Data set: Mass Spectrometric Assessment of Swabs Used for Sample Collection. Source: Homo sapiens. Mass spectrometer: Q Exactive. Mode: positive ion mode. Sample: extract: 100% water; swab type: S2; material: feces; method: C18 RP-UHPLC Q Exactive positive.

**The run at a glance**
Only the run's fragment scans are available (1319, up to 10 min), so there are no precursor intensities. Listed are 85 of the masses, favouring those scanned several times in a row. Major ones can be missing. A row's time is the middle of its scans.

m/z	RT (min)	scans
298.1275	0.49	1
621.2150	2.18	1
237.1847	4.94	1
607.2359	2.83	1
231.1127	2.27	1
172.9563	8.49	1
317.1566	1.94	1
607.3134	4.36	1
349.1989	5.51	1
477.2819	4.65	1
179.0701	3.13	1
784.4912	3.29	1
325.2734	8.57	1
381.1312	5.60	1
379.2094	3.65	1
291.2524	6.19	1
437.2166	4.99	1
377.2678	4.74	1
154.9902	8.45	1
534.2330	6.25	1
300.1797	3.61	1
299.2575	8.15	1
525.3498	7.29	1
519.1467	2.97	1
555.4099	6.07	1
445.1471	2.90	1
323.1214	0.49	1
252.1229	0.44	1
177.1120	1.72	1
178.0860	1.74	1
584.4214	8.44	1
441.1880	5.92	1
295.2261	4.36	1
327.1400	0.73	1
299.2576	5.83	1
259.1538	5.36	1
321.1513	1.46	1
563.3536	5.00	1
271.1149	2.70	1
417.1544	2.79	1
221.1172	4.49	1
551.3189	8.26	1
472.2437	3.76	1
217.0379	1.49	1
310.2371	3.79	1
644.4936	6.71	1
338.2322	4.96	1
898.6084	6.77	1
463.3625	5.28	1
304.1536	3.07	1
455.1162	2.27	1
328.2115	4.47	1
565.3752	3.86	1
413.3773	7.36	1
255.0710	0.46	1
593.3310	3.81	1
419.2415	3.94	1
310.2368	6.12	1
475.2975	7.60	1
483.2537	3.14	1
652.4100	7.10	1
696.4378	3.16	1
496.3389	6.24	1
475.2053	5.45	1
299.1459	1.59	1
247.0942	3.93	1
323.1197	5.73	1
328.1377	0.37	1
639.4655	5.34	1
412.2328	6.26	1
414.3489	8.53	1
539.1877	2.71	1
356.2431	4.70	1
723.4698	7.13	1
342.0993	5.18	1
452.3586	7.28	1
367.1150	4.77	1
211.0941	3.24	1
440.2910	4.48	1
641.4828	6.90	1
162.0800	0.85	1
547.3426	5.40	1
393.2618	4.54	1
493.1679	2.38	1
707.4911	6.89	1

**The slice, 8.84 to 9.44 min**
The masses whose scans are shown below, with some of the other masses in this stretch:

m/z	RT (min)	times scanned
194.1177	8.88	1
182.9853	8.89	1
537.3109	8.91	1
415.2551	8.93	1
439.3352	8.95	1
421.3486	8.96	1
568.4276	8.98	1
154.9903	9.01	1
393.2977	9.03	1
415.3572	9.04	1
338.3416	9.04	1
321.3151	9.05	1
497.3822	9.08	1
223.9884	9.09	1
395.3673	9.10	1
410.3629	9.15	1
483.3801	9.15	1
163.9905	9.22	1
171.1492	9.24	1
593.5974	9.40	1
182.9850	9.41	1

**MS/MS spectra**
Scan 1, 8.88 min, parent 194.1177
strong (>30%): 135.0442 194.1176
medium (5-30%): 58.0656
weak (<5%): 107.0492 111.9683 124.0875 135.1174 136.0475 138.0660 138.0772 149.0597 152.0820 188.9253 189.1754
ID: [M]+ of C11H16NO2; a weak lead is (4-carboxyphenyl)methyl-trimethylazanium, C[N+](C)(C)Cc1ccc(C(=O)O)cc1 or something close to it.
Peak formulas, by exact mass:
58.0656 C3H8N+ (C8H8O2 lost)
135.0442 C8H7O2+ (C3H9N lost)
194.1176 precursor
Candidates for C11H16NO2 [M]+, with the chance of each:
(4-carboxyphenyl)methyl-trimethylazanium, C[N+](C)(C)Cc1ccc(C(=O)O)cc1: 49%
(3-carboxyphenyl)methyl-trimethylazanium, C[N+](C)(C)Cc1cccc(C(=O)O)c1: 6%
something else: 45%

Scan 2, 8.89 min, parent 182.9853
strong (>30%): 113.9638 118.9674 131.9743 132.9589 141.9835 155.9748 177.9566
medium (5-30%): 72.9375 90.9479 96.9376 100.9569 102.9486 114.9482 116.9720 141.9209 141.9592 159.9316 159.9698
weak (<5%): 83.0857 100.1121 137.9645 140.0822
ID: Likely inorganic or metal-containing ion.

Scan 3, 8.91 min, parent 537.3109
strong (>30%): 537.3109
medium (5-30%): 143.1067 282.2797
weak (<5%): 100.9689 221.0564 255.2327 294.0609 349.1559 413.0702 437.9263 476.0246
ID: Best ion formula, uncertain: C31H47NaO4P+. This ion alone may not settle the call.

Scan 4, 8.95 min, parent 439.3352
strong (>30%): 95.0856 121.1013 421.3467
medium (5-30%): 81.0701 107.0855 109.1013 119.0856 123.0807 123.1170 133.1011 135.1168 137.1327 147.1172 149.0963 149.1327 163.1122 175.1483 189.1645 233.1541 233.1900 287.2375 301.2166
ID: Fragments with one fitting formula: 163.1122 C11H15O+, 149.1327 C11H17+, 149.0963 C10H13O+, 147.1172 C11H15+, 137.1327 C10H17+, 135.1168 C10H15+, 133.1011 C10H13+, 123.1170 C9H15+, 123.0807 C8H11O+, 121.1013 C9H13+, 119.0856 C9H11+, 109.1013 C8H13+, 107.0855 C8H11+, 95.0856 C7H11+, 81.0701 C6H9+. Formula: undetermined. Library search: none.

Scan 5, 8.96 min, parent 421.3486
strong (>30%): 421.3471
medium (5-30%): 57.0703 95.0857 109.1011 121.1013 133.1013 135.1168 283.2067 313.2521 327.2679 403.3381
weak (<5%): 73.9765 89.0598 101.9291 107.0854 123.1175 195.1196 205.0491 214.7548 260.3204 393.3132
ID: Mass differences fit H2O to 403.3381. Fragments with one fitting formula: 135.1168 C10H15+, 133.1013 C10H13+, 123.1175 C9H15+, 121.1013 C9H13+, 109.1011 C8H13+, 107.0854 C8H11+, 95.0857 C7H11+, 89.0598 C4H9O2+, 57.0703 C4H9+. Formula: undetermined. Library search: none.

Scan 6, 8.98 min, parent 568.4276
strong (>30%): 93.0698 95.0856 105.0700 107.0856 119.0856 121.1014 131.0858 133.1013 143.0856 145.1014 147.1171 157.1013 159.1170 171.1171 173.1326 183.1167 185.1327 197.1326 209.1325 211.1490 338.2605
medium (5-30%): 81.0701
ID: Fragments with one fitting formula: 173.1326 C13H17+, 171.1171 C13H15+, 159.1170 C12H15+, 157.1013 C12H13+, 147.1171 C11H15+, 145.1014 C11H13+, 143.0856 C11H11+, 133.1013 C10H13+, 131.0858 C10H11+, 121.1014 C9H13+, 119.0856 C9H11+, 107.0856 C8H11+, 105.0700 C8H9+, 95.0856 C7H11+, 93.0698 C7H9+, 81.0701 C6H9+. Candidate ion formulas, none certain: C36H59NO2P+, score 0.14. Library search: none.

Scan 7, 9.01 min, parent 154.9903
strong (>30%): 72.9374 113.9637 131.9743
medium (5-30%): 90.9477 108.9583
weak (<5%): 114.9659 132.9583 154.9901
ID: Likely inorganic or metal-containing ion.

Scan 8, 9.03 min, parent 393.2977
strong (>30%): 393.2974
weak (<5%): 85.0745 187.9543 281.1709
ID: Best ion formula, uncertain: C22H42NaO4+.

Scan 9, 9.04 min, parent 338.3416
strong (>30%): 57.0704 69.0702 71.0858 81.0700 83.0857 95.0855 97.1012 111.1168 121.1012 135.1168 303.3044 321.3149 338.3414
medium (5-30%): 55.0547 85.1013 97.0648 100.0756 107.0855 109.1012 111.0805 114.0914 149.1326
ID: Ion C22H44NO+, likely [M+H]+ of C22H43NO; structure open.
Peak formulas, by exact mass:
55.0547 C4H7+
57.0704 C4H9+
69.0702 C5H9+
71.0858 C5H11+
81.0700 C6H9+
83.0857 C6H11+
85.1013 C6H13+
95.0855 C7H11+
97.0648 C6H9O+
97.1012 C7H13+
100.0756 C5H10NO+
107.0855 C8H11+
109.1012 C8H13+
111.0805 C7H11O+
111.1168 C8H15+
114.0914 C6H12NO+
121.1012 C9H13+
135.1168 C10H15+
149.1326 C11H17+
303.3044 C22H39+ (H2O + NH3 lost)
321.3149 C22H41O+ (NH3 lost)
338.3414 precursor

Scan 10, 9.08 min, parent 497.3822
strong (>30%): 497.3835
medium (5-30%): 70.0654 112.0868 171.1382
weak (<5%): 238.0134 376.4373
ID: Fragments with one fitting formula: 171.1382 C10H19O2+, 112.0868 C5H10N3+, 70.0654 C4H8N+. Formula: undetermined. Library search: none.

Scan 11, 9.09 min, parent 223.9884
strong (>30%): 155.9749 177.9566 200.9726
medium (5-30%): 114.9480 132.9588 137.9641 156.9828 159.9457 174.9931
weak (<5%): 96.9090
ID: Likely inorganic or metal-containing ion.

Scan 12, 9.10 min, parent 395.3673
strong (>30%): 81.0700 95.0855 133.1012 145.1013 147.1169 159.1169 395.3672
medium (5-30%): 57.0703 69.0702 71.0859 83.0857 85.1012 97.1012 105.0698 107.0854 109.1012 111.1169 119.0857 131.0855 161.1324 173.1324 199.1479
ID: Ion C29H47+, likely [M+H-2H2O]+ of C29H50O2; structure open. Likely class: Steroids and steroid derivatives.
Peak formulas, by exact mass:
57.0703 C4H9+
69.0702 C5H9+
71.0859 C5H11+
81.0700 C6H9+
83.0857 C6H11+
85.1012 C6H13+
95.0855 C7H11+
97.1012 C7H13+
105.0698 C8H9+
107.0854 C8H11+
109.1012 C8H13+
111.1169 C8H15+
119.0857 C9H11+
131.0855 C10H11+
133.1012 C10H13+
145.1013 C11H13+
147.1169 C11H15+
159.1169 C12H15+
161.1324 C12H17+
173.1324 C13H17+
199.1479 C15H19+ (C14H28 lost)
395.3672 precursor

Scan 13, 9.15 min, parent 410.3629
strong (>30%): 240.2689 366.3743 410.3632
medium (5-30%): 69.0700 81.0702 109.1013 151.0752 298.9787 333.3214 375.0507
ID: Best ion formula, uncertain: C25H48NO3+.
Peak formulas, by exact mass:
69.0700 C5H9+
81.0702 C6H9+
109.1013 C8H13+
151.0752 C9H11O2+
240.2689 C16H34N+ (C9H14O3 lost)
366.3743 C24H48NO+ (CO2 lost)
410.3632 precursor

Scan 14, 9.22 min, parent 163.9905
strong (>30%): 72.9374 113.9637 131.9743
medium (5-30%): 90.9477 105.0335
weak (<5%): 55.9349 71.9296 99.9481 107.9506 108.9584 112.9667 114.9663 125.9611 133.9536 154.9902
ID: Likely inorganic or metal-containing ion.

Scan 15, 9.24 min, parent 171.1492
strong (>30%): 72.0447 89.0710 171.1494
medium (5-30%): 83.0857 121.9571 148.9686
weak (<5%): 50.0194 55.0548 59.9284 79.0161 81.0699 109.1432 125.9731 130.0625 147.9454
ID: Ion C9H19N2O+, likely [M+H]+ of C9H18N2O; structure open.
Peak formulas, by exact mass:
55.0548 C4H7+ (C5H12N2O lost)
72.0447 C3H6NO+ (C6H13N lost)
83.0857 C6H11+ (C3H8N2O lost)
89.0710 C3H9N2O+ (C6H10 lost)
171.1494 precursor
Candidates for C9H18N2O [M+H]+, with the chance of each:
3-Cyclohexyl-1,1-dimethylurea, CN(C)C(=O)NC1CCCCC1: 28%
something else: 72%

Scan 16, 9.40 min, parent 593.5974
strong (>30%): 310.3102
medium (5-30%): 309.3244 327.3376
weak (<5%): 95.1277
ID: [M+H]+ of C38H76N2O2; a weak lead is CCCCCCCCCCCCCCCCCC(=O)NCCNC(=O)CCCCCCCCCCCCCCCCC or something close to it. Likely class: Fatty Acyls.
Peak formulas, by exact mass:
310.3102 C20H40NO+
327.3376 C20H43N2O+

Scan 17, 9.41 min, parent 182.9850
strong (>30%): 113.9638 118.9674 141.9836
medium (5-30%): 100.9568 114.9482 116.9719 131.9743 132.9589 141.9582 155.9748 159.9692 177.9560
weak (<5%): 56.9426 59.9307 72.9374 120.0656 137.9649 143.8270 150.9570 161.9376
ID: Likely inorganic or metal-containing ion.

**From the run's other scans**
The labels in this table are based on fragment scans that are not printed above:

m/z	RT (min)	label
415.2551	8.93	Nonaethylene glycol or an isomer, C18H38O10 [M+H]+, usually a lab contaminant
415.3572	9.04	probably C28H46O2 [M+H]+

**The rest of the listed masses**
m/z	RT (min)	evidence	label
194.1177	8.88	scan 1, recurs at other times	tentatively (4-carboxyphenyl)methyl-trimethylazanium or an isomer, C11H16NO2 [M]+, usually a lab contaminant (perhaps background, or a peak's tail)
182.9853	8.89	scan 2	probably an inorganic or metal-containing ion
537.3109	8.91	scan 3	tentatively C31H47NaO4P+
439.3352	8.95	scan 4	unknown
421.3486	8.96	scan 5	unknown
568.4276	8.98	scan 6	unknown
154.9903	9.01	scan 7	probably an inorganic or metal-containing ion
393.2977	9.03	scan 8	tentatively C22H42NaO4+
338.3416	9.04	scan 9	probably C22H43NO [M+H]+
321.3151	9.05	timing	probably [M+H-NH3]+ of the molecule that gives 338.3416 (C22H43NO)
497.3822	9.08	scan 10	unknown
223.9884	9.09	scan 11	probably an inorganic or metal-containing ion
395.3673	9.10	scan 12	probably C29H50O2 [M+H-2H2O]+
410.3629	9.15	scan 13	tentatively C25H48NO3+
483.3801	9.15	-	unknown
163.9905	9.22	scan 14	probably an inorganic or metal-containing ion
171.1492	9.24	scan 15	probably C9H18N2O [M+H]+
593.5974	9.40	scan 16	tentatively CCCCCCCCCCCCCCCCCC(=O)NCCNC(=O)CCCCCCCCCCCCCCCCC or an isomer, C38H76N2O2 [M+H]+, usually a lab contaminant
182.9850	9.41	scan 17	probably an inorganic or metal-containing ion

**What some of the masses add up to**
- At 9.04 min, 2 masses probably come from one molecule, C22H43NO: 338.3416 [M+H]+ and 321.3151 [M+H-NH3]+.